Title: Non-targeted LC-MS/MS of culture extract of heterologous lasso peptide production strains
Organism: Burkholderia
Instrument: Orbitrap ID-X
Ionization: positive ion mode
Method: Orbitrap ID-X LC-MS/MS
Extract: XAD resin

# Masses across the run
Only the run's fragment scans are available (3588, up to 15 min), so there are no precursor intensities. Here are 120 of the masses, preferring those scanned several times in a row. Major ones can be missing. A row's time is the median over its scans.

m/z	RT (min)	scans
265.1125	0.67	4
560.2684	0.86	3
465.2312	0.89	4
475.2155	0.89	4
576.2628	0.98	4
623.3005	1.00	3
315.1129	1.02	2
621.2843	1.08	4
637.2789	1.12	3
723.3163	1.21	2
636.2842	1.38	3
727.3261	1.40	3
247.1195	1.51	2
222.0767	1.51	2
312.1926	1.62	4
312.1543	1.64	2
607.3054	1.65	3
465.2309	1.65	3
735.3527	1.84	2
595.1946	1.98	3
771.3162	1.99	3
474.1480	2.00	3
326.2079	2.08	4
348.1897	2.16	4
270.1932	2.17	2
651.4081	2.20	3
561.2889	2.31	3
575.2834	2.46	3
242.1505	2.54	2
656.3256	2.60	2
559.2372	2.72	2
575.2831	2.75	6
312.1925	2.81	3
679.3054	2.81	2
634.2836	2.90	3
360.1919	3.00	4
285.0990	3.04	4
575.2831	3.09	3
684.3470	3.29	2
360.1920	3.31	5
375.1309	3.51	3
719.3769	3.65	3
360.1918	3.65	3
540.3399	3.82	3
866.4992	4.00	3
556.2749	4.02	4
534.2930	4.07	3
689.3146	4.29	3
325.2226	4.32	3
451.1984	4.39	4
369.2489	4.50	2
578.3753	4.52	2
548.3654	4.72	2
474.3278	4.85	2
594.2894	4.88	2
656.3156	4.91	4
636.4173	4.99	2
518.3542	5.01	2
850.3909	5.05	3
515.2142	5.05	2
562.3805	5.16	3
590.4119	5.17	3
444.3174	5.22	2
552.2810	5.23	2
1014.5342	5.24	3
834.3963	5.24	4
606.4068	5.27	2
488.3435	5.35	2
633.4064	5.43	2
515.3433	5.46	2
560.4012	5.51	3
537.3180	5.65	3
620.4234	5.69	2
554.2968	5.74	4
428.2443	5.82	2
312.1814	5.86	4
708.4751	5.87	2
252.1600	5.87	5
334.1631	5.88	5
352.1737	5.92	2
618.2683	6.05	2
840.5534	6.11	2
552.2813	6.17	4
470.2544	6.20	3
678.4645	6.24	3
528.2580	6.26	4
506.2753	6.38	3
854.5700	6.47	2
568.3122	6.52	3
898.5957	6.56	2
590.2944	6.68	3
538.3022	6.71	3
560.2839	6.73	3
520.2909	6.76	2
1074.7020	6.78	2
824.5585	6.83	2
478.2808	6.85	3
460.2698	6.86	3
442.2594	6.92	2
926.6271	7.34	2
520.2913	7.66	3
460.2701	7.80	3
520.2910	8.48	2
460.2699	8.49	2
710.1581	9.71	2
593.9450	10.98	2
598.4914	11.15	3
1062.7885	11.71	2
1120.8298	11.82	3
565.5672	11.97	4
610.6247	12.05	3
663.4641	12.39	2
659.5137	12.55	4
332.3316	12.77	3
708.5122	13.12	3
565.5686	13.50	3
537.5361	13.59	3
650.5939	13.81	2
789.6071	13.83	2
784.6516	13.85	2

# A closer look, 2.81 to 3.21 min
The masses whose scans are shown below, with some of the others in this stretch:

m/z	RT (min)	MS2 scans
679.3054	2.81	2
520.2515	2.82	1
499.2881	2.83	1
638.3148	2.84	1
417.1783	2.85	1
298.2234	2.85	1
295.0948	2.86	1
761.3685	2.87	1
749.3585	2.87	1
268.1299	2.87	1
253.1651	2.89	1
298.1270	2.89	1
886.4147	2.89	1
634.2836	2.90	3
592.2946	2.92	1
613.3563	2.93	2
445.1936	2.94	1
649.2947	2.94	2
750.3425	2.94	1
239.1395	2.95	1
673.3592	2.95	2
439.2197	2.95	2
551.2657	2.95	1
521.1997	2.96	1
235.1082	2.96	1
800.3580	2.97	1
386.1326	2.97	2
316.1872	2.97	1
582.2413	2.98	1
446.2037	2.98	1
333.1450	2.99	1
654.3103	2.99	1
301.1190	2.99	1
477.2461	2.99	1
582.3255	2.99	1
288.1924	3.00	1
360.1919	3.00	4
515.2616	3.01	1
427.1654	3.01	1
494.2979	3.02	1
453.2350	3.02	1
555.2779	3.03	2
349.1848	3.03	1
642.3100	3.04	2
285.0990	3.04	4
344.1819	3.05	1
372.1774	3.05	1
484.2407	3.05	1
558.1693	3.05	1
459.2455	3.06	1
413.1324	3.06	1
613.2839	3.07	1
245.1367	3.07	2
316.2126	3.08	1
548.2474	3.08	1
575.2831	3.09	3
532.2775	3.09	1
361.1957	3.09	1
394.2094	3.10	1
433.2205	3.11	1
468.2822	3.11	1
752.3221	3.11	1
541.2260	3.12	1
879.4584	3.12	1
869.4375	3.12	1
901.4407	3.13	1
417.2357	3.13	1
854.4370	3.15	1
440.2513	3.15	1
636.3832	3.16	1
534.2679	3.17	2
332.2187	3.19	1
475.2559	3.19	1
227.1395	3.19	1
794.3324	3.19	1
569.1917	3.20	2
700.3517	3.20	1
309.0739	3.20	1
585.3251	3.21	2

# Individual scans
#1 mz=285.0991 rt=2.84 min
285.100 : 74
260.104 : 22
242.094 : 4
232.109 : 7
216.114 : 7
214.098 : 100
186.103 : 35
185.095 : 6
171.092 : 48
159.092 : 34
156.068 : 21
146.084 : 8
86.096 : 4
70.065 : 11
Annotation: Ranked ion formulas (unconfirmed): C14H13N4O3+, score 0.81. The first would be C14H12N4O3 as [M+H]+. If C14H13N4O3+: fragments: 214.098 C12H12N3O+, 186.103 C11H12N3+, 171.092 C11H11N2+, 159.092 C10H11N2+, 70.065 C4H8N+. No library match.

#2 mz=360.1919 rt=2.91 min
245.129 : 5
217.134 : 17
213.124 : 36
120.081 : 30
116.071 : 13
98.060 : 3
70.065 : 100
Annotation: Likely Phe-Pro-Pro, NC(Cc1ccccc1)C(=O)N1CCCC1C(=O)N1CCCC1C(=O)O or a close isomer (C19H25N3O4, [M+H]+). Class: Polypeptides.
Annotated peaks:
- 70.065 = C4H8N+
- 116.071 = C5H10NO2+
- 120.081 = C8H10N+
- 213.124 = C10H17N2O3+
- 217.134 = C13H17N2O+
- 245.129 = C14H17N2O2+

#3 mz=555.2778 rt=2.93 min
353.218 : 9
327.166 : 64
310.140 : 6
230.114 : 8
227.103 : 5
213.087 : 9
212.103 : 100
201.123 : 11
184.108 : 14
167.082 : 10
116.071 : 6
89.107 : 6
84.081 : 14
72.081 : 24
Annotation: Ion C24H39N6O9+, likely [M+H]+ of C24H38N6O9; structure open. Class: Polypeptides.
Structure candidates for C24H38N6O9 [M+H]+, most likely first:
- CCC(C)C(NC(=O)C(N)CC(=O)O)C(=O)N1CCCC1C(=O)NC(CC(N)=O)C(=O)N1CCCC1C(=O)O (in silico) 7%
- CC(C)CC(NC(=O)C(N)CC(=O)O)C(=O)N1CCCC1C(=O)NC(CC(N)=O)C(=O)N1CCCC1C(=O)O (in silico) 3%
- something else 90%
Annotated peaks:
- 72.081 = C4H10N+
- 84.081 = C5H10N+
- 89.107 = C4H13N2+
- 116.071 = C5H10NO2+
- 167.082 = C8H11N2O2+
- 184.108 = C8H14N3O2+
- 201.123 = C9H17N2O3+
- 212.103 = C9H14N3O3+
- 213.087 = C9H13N2O4+
- 227.103 = C10H15N2O4+
- 230.114 = C9H16N3O4+
- 310.140 = C14H20N3O5+

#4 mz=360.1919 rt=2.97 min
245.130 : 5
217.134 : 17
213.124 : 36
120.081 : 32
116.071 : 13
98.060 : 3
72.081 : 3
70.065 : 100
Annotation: Likely Phe-Pro-Pro, NC(Cc1ccccc1)C(=O)N1CCCC1C(=O)N1CCCC1C(=O)O or a close isomer (C19H25N3O4, [M+H]+). Class: Polypeptides.
Annotated peaks:
- 70.065 = C4H8N+
- 116.071 = C5H10NO2+
- 120.081 = C8H10N+
- 213.124 = C10H17N2O3+
- 217.134 = C13H17N2O+

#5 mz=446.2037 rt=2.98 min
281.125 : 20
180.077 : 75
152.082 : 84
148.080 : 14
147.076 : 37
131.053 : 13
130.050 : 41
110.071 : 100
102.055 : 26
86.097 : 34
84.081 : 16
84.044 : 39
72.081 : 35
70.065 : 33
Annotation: Ion C21H28N5O6+, likely [M+H]+ of C21H27N5O6; structure open. Class: Polypeptides.
Structure candidates for C21H27N5O6 [M+H]+, most likely first:
- CC(=O)NC(Cc1cnc[nH]1)C(=O)NC(C(=O)NC(Cc1ccccc1)C(=O)O)C(C)O (in silico) 10%
- something else 90%
Annotated peaks:
- 70.065 = C4H8N+
- 72.081 = C4H10N+
- 84.044 = C4H6NO+
- 84.081 = C5H10N+
- 86.097 = C5H12N+
- 102.055 = C4H8NO2+
- 110.071 = C5H8N3+
- 130.050 = C5H8NO3+
- 147.076 = C5H11N2O3+
- 152.082 = C7H10N3O+
- 180.077 = C8H10N3O2+
- 281.125 = C12H17N4O4+

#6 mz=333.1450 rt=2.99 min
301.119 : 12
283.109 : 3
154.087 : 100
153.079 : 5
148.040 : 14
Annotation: Ion C17H21N2O5+, likely [M+H]+ of C17H20N2O5; structure open.
Annotated peaks:
- 148.040 = C8H6NO2+
- 154.087 = C8H12NO2+
- 301.119 = C16H17N2O4+ loss of CH4O

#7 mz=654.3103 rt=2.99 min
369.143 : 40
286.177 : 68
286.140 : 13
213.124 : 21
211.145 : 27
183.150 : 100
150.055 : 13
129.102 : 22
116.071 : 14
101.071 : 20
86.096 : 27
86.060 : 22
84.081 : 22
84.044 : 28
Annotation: Low-mass fragments fit 129.102 C6H13N2O+, 116.071 C5H10NO2+, 101.071 C4H9N2O+, 86.096 C5H12N+, 86.060 C4H8NO+, 84.081 C5H10N+, 84.044 C4H6NO+. Often a marker: 86.096 (leucine or isoleucine immonium), 84.081 (lysine or pipecolate immonium), 84.044 (glutamate or glutamine fragment); isomers are possible. No confident formula. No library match.

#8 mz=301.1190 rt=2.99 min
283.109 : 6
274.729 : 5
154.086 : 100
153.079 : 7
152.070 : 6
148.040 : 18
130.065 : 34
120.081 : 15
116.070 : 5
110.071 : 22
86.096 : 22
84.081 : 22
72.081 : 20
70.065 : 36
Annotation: Ion C16H17N2O4+, likely [M+H]+ of C16H16N2O4; structure open.
Annotated peaks:
- 70.065 = C4H8N+
- 72.081 = C4H10N+
- 84.081 = C5H10N+
- 116.070 = C5H10NO2+
- 120.081 = C8H10N+
- 130.065 = C9H8N+
- 148.040 = C8H6NO2+
- 152.070 = C8H10NO2+
- 154.086 = C8H12NO2+
- 283.109 = C16H15N2O3+ loss of H2O

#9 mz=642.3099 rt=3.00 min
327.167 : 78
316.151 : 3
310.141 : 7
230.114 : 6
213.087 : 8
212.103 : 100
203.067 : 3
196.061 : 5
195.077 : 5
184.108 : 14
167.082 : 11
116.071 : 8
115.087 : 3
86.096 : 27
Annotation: Ion formula C27H44N7O11+; adduct and structure open. Class: Polypeptides.
Annotated peaks:
- 86.096 = C5H12N+
- 116.071 = C5H10NO2+
- 167.082 = C8H11N2O2+
- 184.108 = C8H14N3O2+
- 195.077 = C9H11N2O3+
- 212.103 = C9H14N3O3+
- 327.167 = C14H23N4O5+

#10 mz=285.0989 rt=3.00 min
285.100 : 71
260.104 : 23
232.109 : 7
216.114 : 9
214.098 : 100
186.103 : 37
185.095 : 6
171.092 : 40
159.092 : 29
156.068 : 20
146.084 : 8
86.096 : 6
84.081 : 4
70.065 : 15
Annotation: Ranked ion formulas (unconfirmed): C14H13N4O3+, score 0.76. The first would be C14H12N4O3 as [M+H]+. If C14H13N4O3+: fragments: 214.098 C12H12N3O+, 186.103 C11H12N3+, 171.092 C11H11N2+, 159.092 C10H11N2+, 70.065 C4H8N+. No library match.

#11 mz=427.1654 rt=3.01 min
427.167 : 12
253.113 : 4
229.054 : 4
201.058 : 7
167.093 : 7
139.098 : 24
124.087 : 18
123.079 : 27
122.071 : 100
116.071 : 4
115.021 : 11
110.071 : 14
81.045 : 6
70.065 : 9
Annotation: [M+H]+ of C18H26N4O6S; best candidate, uncertain: cetotiamine, CCOC(=O)OCCC(SC(=O)OCC)=C(C)N(C=O)Cc1cnc(C)nc1N. Class: Diazines.
Structure candidates for C18H26N4O6S [M+H]+, most likely first:
- cetotiamine, CCOC(=O)OCCC(SC(=O)OCC)=C(C)N(C=O)Cc1cnc(C)nc1N 57%
- something else 43%
Annotated peaks:
- 70.065 = C4H8N+
- 81.045 = C4H5N2+
- 110.071 = C5H8N3+
- 115.021 = C5H7OS+
- 116.071 = C5H10NO2+
- 122.071 = C6H8N3+
- 123.079 = C6H9N3+•
- 124.087 = C6H10N3+
- 139.098 = C6H11N4+
- 167.093 = C7H11N4O+
- 201.058 = C9H13O3S+
- 253.113 = C11H17N4OS+
- 427.167 = C18H27N4O6S+ (precursor)

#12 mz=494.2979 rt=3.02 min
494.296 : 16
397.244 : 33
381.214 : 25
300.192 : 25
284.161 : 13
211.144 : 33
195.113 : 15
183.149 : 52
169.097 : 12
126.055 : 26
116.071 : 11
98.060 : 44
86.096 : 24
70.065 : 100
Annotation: Ion C24H40N5O6+, likely [M+H]+ of C24H39N5O6; structure open. Class: Polypeptides.
Annotated peaks:
- 70.065 = C4H8N+
- 86.096 = C5H12N+
- 98.060 = C5H8NO+
- 116.071 = C5H10NO2+
- 126.055 = C6H8NO2+
- 169.097 = C8H13N2O2+
- 183.149 = C10H19N2O+
- 195.113 = C10H15N2O2+
- 211.144 = C11H19N2O2+
- 284.161 = C13H22N3O4+
- 300.192 = C14H26N3O4+
- 381.214 = C18H29N4O5+
- 397.244 = C19H33N4O5+ loss of C5H7NO
- 494.296 = C24H40N5O6+ (precursor)

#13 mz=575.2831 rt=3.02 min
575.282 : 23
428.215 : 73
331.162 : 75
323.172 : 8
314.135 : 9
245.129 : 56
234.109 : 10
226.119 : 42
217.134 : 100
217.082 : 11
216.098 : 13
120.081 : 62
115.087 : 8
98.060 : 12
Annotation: Likely NC(=O)CCC(NC(=O)C1CCCN1C(=O)C1CCCN1C(=O)C(N)Cc1ccccc1)C(=O)NC(CO)C(=O)O or a close isomer (C27H38N6O8, [M+H]+). Class: Polypeptides.
Annotated peaks:
- 98.060 = C5H8NO+
- 115.087 = C5H11N2O+
- 120.081 = C8H10N+
- 216.098 = C8H14N3O4+
- 217.134 = C13H17N2O+
- 226.119 = C10H16N3O3+
- 234.109 = C8H16N3O5+
- 245.129 = C14H17N2O2+
- 314.135 = C13H20N3O6+
- 323.172 = C15H23N4O4+
- 331.162 = C13H23N4O6+
- 428.215 = C18H30N5O7+
- 575.282 = C27H39N6O8+ (precursor)

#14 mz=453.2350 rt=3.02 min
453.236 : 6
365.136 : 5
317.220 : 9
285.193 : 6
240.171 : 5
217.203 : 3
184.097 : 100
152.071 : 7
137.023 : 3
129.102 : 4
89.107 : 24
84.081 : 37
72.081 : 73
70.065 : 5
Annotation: Low-mass fragments fit 152.071 C8H10NO2+, 89.107 C4H13N2+, 84.081 C5H10N+, 72.081 C4H10N+, 70.065 C4H8N+. Often a marker: 84.081 (lysine or pipecolate immonium); isomers are possible. Ranked ion formulas (unconfirmed): C21H33N4O7+, score 0.30. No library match.

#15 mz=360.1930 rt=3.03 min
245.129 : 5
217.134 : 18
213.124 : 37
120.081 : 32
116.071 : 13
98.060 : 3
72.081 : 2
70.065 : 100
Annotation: Likely Phe-Pro-Pro, NC(Cc1ccccc1)C(=O)N1CCCC1C(=O)N1CCCC1C(=O)O or a close isomer (C19H25N3O4, [M+H]+). Class: Polypeptides.
Annotated peaks:
- 70.065 = C4H8N+
- 116.071 = C5H10NO2+
- 120.081 = C8H10N+
- 213.124 = C10H17N2O3+
- 217.134 = C13H17N2O+
- 245.129 = C14H17N2O2+

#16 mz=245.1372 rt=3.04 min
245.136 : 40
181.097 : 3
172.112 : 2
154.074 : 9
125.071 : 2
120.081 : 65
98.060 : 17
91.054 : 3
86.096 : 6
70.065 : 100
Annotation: Low-mass fragments fit 120.081 C8H10N+, 98.060 C5H8NO+, 86.096 C5H12N+, 70.065 C4H8N+. Often a marker: 120.081 (phenylalanine immonium), 70.065 (proline immonium); isomers are possible. No confident formula. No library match.

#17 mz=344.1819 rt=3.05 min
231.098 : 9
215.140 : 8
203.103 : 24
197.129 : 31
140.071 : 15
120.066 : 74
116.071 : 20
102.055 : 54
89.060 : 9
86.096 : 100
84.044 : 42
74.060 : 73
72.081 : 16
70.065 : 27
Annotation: Ion formula C15H26N3O6+; adduct and structure open.
Annotated peaks:
- 70.065 = C4H8N+
- 72.081 = C4H10N+
- 74.060 = C3H8NO+
- 84.044 = C4H6NO+
- 86.096 = C5H12N+
- 89.060 = C4H9O2+
- 102.055 = C4H8NO2+
- 116.071 = C5H10NO2+
- 120.066 = C4H10NO3+
- 140.071 = C7H10NO2+
- 197.129 = C10H17N2O2+
- 203.103 = C8H15N2O4+
- 215.140 = C10H19N2O3+
- 231.098 = C9H15N2O5+

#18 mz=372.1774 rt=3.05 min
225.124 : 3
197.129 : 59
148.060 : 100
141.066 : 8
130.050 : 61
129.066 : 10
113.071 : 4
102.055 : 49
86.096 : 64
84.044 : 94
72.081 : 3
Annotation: Ion C16H26N3O7+, likely [M+H]+ of C16H25N3O7; structure open. Class: Polypeptides.
Structure candidates, most likely first:
- CC(C)CC(NC(=O)C1CCC(=O)N1)C(=O)NC(CCC(=O)O)C(=O)O as [M+H]+ (in silico) 15%
- Glu-Leu-Glu, CC(C)CC(NC(=O)C(N)CCC(=O)O)C(=O)NC(CCC(=O)O)C(=O)O as [M+H-H2O]+ 10%
- something else 75%
Annotated peaks:
- 84.044 = C4H6NO+
- 86.096 = C5H12N+
- 102.055 = C4H8NO2+
- 129.066 = C5H9N2O2+
- 130.050 = C5H8NO3+
- 141.066 = C6H9N2O2+
- 148.060 = C5H10NO4+
- 197.129 = C10H17N2O2+

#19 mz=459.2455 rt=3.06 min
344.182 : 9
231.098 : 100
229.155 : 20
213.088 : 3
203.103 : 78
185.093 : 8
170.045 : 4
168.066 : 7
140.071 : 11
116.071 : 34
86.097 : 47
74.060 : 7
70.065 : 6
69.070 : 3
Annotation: Ion C20H35N4O8+, likely [M+H]+ of C20H34N4O8; structure open.
Structure candidates for C20H34N4O8 [M+H]+, most likely first:
- CCC(C)C(NC(=O)C(CCC(=O)O)NC(=O)C(N)C(C)O)C(=O)N1CCCC1C(=O)O (in silico) 6%
- CC(C)CC(NC(=O)C(CCC(=O)O)NC(=O)C(N)C(C)O)C(=O)N1CCCC1C(=O)O (in silico) 6%
- something else 88%
Annotated peaks:
- 70.065 = C4H8N+
- 74.060 = C3H8NO+
- 86.097 = C5H12N+
- 116.071 = C5H10NO2+
- 140.071 = C7H10NO2+
- 168.066 = C8H10NO3+
- 170.045 = C7H8NO4+
- 185.093 = C8H13N2O3+
- 203.103 = C8H15N2O4+
- 229.155 = C11H21N2O3+
- 231.098 = C9H15N2O5+
- 344.182 = C15H26N3O6+

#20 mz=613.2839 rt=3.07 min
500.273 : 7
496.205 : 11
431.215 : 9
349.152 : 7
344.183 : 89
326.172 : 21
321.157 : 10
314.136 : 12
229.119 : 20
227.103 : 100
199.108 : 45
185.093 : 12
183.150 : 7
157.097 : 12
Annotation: Ion C26H41N6O11+, likely [M+H]+ of C26H40N6O11; structure open. Class: Polypeptides.
Structure candidates for C26H40N6O11 [M+H]+, most likely first:
- CC(NC(=O)C1CCC(=O)N1)C(=O)NC(CO)C(=O)N1CCCC1C(=O)NC(CCC(=O)O)C(=O)NC(C(=O)O)C(C)C (in silico) 13%
- something else 87%
Annotated peaks:
- 157.097 = C7H13N2O2+
- 183.150 = C10H19N2O+
- 185.093 = C8H13N2O3+
- 199.108 = C9H15N2O3+
- 326.172 = C15H24N3O5+
- 344.183 = C15H26N3O6+
- 349.152 = C16H21N4O5+
- 496.205 = C21H30N5O9+
- 500.273 = C22H38N5O8+

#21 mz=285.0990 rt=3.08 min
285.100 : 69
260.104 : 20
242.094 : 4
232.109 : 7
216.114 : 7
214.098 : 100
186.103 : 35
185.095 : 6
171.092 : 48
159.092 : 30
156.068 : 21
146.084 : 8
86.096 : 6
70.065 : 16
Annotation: Ranked ion formulas (unconfirmed): C14H13N4O3+, score 0.74. The first would be C14H12N4O3 as [M+H]+. If C14H13N4O3+: fragment formulas: 214.098 C12H12N3O+, 186.103 C11H12N3+, 171.092 C11H11N2+, 159.092 C10H11N2+, 70.065 C4H8N+. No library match.

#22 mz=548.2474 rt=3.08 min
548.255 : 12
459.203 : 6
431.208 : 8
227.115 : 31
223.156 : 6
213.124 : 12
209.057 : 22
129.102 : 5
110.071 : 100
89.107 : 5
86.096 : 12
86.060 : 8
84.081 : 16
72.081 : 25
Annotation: Ion C24H34N7O8+, likely [M+H]+ of C24H33N7O8; structure open. Class: Polypeptides.
Annotated peaks:
- 72.081 = C4H10N+
- 84.081 = C5H10N+
- 86.060 = C4H8NO+
- 86.096 = C5H12N+
- 89.107 = C4H13N2+
- 110.071 = C5H8N3+
- 129.102 = C6H13N2O+
- 213.124 = C10H17N2O3+
- 227.115 = C9H15N4O3+

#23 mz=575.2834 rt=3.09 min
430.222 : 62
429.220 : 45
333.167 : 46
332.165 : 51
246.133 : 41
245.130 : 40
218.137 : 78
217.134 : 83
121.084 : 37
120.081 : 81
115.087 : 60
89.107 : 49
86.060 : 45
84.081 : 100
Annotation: Tentative composition C27H39N6O8+.
Annotated peaks:
- 84.081 = C5H10N+
- 86.060 = C4H8NO+
- 89.107 = C4H13N2+
- 115.087 = C5H11N2O+
- 120.081 = C8H10N+
- 217.134 = C13H17N2O+
- 332.165 = C22H22NO2+
- 333.167 = C15H21N6O3+
- 430.222 = C24H32NO6+

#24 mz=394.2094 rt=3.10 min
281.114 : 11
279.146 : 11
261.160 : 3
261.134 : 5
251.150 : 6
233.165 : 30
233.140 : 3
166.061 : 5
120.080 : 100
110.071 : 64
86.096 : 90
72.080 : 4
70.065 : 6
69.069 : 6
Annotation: Tentative composition C18H28N5O5+.
Annotated peaks:
- 69.069 = C5H9+
- 70.065 = C4H8N+
- 72.080 = C4H10N+
- 86.096 = C5H12N+
- 110.071 = C5H8N3+
- 120.080 = C8H10N+
- 166.061 = C7H8N3O2+
- 233.165 = C14H21N2O+
- 251.150 = C12H19N4O2+
- 261.134 = C13H17N4O2+
- 279.146 = C13H19N4O3+
- 281.114 = C13H17N2O5+

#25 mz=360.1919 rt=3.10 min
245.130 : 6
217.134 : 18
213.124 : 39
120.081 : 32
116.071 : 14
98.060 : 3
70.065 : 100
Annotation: Likely Phe-Pro-Pro, NC(Cc1ccccc1)C(=O)N1CCCC1C(=O)N1CCCC1C(=O)O or a close isomer (C19H25N3O4, [M+H]+). Class: Polypeptides.
Annotated peaks:
- 70.065 = C4H8N+
- 116.071 = C5H10NO2+
- 120.081 = C8H10N+
- 213.124 = C10H17N2O3+
- 217.134 = C13H17N2O+

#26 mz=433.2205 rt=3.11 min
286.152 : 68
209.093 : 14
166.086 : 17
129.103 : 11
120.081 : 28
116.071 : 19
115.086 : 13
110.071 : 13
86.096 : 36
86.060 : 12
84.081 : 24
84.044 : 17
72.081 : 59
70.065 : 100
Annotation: Ion C20H29N6O5+, likely [M+H]+ of C20H28N6O5; structure open.
Structure candidates, most likely first:
- N=C(N)NCCCC(NC(=O)C1CCC(=O)N1)C(=O)NC(Cc1ccccc1)C(=O)O as [M+H]+ (in silico) 16%
- Glu-Arg-Phe, NC(N)=NCCCC(NC(=O)C(N)CCC(=O)O)C(=O)NC(Cc1ccccc1)C(=O)O as [M+H-H2O]+ 5%
- something else 79%
Annotated peaks:
- 70.065 = C4H8N+
- 72.081 = C4H10N+
- 84.044 = C4H6NO+
- 84.081 = C5H10N+
- 86.060 = C4H8NO+
- 86.096 = C5H12N+
- 110.071 = C5H8N3+
- 115.086 = C5H11N2O+
- 116.071 = C5H10NO2+
- 120.081 = C8H10N+
- 129.103 = C6H13N2O+
- 166.086 = C9H12NO2+
- 209.093 = C10H13N2O3+
- 286.152 = C13H22N2O5+•

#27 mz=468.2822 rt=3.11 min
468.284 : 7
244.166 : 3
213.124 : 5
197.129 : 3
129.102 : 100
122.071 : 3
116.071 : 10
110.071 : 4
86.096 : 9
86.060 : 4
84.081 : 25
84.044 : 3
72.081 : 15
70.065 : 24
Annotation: Ion formula C22H38N5O6+; adduct and structure open. Class: Polypeptides.
Annotated peaks:
- 70.065 = C4H8N+
- 72.081 = C4H10N+
- 84.081 = C5H10N+
- 86.096 = C5H12N+
- 110.071 = C5H8N3+
- 116.071 = C5H10NO2+
- 129.102 = C6H13N2O+
- 213.124 = C10H17N2O3+
- 468.284 = C22H38N5O6+ (precursor)

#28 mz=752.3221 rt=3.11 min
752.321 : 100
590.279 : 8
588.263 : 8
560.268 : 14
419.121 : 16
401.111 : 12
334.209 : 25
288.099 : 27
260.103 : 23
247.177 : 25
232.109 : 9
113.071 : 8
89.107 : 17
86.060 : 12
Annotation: C37H44F2N7O8+ fits the precursor's mass; [M+H]+ of C37H43F2N7O8. Structure not assigned.
Annotated peaks:
- 86.060 = C4H8NO+
- 89.107 = C4H13N2+
- 113.071 = C5H9N2O+
- 247.177 = C10H23N4O3+
- 260.103 = C13H14N3O3+
- 752.321 = C37H44F2N7O8+ (precursor)

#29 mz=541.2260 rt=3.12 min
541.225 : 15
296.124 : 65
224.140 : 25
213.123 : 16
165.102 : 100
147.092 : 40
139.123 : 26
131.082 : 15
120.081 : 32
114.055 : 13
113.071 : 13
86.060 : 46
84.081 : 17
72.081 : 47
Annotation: Low-mass fragments fit 165.102 C9H13N2O+, 147.092 C9H11N2+, 139.123 C8H15N2+, 131.082 C5H11N2O2+, 120.081 C8H10N+, 114.055 C5H8NO2+, 113.071 C5H9N2O+, 86.060 C4H8NO+, 84.081 C5H10N+, 72.081 C4H10N+. Often a marker: 120.081 (phenylalanine immonium), 84.081 (lysine or pipecolate immonium); isomers are possible. Ranked ion formulas (unconfirmed): C22H33N6O10+, score 0.36. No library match.

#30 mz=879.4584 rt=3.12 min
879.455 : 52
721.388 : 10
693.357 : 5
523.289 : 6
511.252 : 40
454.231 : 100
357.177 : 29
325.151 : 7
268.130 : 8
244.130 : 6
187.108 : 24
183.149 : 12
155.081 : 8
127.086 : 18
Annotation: Tentative composition C39H63N10O13+.
Annotated peaks:
- 127.086 = C6H11N2O+
- 155.081 = C7H11N2O2+
- 183.149 = C10H19N2O+
- 187.108 = C8H15N2O3+
- 693.357 = C31H49N8O10+
- 721.388 = C33H53N8O10+
- 879.455 = C39H63N10O13+ (precursor)

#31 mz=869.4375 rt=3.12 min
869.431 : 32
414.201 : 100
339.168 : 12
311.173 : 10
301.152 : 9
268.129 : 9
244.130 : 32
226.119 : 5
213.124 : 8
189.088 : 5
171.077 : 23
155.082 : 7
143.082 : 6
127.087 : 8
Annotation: Low-mass fragments fit 171.077 C7H11N2O3+, 155.082 C7H11N2O2+, 143.082 C6H11N2O2+, 127.087 C6H11N2O+. No confident formula. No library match.

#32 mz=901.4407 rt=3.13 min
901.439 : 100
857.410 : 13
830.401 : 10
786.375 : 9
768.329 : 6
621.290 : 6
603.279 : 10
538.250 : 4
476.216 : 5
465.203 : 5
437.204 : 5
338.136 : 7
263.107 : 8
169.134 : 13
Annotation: Low-mass fragments fit 169.134 C9H17N2O+. No confident formula. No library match.

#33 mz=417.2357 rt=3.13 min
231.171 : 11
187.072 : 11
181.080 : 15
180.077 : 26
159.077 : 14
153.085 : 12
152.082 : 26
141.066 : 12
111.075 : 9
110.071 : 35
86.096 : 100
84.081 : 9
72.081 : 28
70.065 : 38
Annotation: Ion C18H33N4O7+, likely [M+H]+ of C18H32N4O7; structure open.
Annotated peaks:
- 70.065 = C4H8N+
- 72.081 = C4H10N+
- 84.081 = C5H10N+
- 86.096 = C5H12N+
- 110.071 = C5H8N3+
- 141.066 = C6H9N2O2+
- 152.082 = C7H10N3O+
- 159.077 = C6H11N2O3+
- 180.077 = C8H10N3O2+
- 187.072 = C7H11N2O4+
- 231.171 = C11H23N2O3+

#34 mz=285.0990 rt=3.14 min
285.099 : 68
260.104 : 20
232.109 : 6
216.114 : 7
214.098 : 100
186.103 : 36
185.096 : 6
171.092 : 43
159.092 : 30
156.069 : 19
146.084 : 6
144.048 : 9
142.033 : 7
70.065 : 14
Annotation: Ranked ion formulas (unconfirmed): C14H13N4O3+, score 0.81. The first would be C14H12N4O3 as [M+H]+. If C14H13N4O3+: fragments: 214.098 C12H12N3O+, 186.103 C11H12N3+, 171.092 C11H11N2+, 159.092 C10H11N2+, 70.065 C4H8N+. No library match.

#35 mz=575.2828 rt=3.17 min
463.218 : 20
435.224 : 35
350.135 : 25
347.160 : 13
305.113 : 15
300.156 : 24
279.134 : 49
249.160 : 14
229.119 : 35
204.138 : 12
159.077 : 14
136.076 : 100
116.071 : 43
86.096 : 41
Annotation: Ion C27H39N6O8+, likely [M+H]+ of C27H38N6O8; structure open. This scan alone may not settle the call.
Structure candidates for C27H38N6O8 [M+H]+, most likely first:
- NC(=O)CCC(NC(=O)C1CCCN1C(=O)C1CCCN1C(=O)C(N)Cc1ccccc1)C(=O)NC(CO)C(=O)O 50%
- something else 50%
Annotated peaks:
- 86.096 = C5H12N+
- 116.071 = C5H10NO2+
- 136.076 = C8H10NO+
- 159.077 = C6H11N2O3+
- 204.138 = C13H18NO+
- 229.119 = C10H17N2O4+
- 249.160 = C14H21N2O2+
- 279.134 = C14H19N2O4+
- 300.156 = C13H22N3O5+
- 305.113 = C15H17N2O5+
- 347.160 = C18H23N2O5+
- 350.135 = C16H20N3O6+
- 435.224 = C21H31N4O6+
- 463.218 = C22H31N4O7+

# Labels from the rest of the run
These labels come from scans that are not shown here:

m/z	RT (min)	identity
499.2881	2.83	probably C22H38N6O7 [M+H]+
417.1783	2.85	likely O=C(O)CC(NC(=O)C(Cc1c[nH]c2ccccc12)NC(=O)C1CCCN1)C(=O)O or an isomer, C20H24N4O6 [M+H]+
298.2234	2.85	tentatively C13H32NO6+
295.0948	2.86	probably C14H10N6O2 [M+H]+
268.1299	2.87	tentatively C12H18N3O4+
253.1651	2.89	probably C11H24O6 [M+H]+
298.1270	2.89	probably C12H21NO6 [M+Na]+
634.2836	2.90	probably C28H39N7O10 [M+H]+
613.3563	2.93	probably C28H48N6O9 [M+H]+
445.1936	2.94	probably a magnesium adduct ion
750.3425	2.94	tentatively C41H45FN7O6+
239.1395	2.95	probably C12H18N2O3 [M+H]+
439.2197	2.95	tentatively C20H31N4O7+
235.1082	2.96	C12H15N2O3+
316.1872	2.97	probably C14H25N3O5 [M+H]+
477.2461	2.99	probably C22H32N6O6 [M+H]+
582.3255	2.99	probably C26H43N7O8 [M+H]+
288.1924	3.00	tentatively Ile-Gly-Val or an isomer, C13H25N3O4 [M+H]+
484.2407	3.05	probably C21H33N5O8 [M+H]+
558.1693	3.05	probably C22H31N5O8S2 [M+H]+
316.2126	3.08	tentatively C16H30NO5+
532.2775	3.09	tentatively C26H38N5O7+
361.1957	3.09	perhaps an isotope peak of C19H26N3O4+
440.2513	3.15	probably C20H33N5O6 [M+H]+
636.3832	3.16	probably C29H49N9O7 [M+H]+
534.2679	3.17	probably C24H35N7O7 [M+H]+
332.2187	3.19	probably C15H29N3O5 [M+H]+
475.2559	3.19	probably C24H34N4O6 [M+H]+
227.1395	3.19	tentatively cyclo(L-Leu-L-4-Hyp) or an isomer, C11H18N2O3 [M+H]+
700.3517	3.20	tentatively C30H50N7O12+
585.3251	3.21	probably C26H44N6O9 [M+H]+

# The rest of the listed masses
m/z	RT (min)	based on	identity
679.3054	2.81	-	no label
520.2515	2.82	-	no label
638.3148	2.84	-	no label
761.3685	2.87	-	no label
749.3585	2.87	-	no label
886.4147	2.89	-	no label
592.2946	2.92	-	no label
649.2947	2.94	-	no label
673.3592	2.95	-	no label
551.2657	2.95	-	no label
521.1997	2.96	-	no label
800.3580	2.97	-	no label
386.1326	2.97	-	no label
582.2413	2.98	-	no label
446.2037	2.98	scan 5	probably C21H27N5O6 [M+H]+
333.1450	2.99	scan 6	probably C17H20N2O5 [M+H]+
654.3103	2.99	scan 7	no label
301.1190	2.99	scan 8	probably C16H16N2O4 [M+H]+
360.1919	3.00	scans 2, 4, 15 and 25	likely Phe-Pro-Pro or an isomer, C19H25N3O4 [M+H]+
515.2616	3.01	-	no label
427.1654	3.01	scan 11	tentatively cetotiamine, C18H26N4O6S [M+H]+
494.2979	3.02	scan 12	probably C24H39N5O6 [M+H]+
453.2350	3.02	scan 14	no label
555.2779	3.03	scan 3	probably C24H38N6O9 [M+H]+
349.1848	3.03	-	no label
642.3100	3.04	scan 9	C27H44N7O11+
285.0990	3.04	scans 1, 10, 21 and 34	no label
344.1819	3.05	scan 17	C15H26N3O6+
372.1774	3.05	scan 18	probably C16H25N3O7 [M+H]+
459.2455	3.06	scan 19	probably C20H34N4O8 [M+H]+
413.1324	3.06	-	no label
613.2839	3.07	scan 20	probably C26H40N6O11 [M+H]+
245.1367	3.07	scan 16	no label
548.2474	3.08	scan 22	probably C24H33N7O8 [M+H]+
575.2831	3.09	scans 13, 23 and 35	likely NC(=O)CCC(NC(=O)C1CCCN1C(=O)C1CCCN1C(=O)C(N)Cc1ccccc1)C(=O)NC(CO)C(=O)O or an isomer, C27H38N6O8 [M+H]+
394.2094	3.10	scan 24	tentatively C18H28N5O5+
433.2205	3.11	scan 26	probably C20H28N6O5 [M+H]+
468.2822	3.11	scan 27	C22H38N5O6+
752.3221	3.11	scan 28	probably C37H43F2N7O8 [M+H]+
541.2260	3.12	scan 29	no label
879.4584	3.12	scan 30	tentatively C39H63N10O13+
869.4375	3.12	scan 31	no label
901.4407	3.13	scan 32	no label
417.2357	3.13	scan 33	probably C18H32N4O7 [M+H]+
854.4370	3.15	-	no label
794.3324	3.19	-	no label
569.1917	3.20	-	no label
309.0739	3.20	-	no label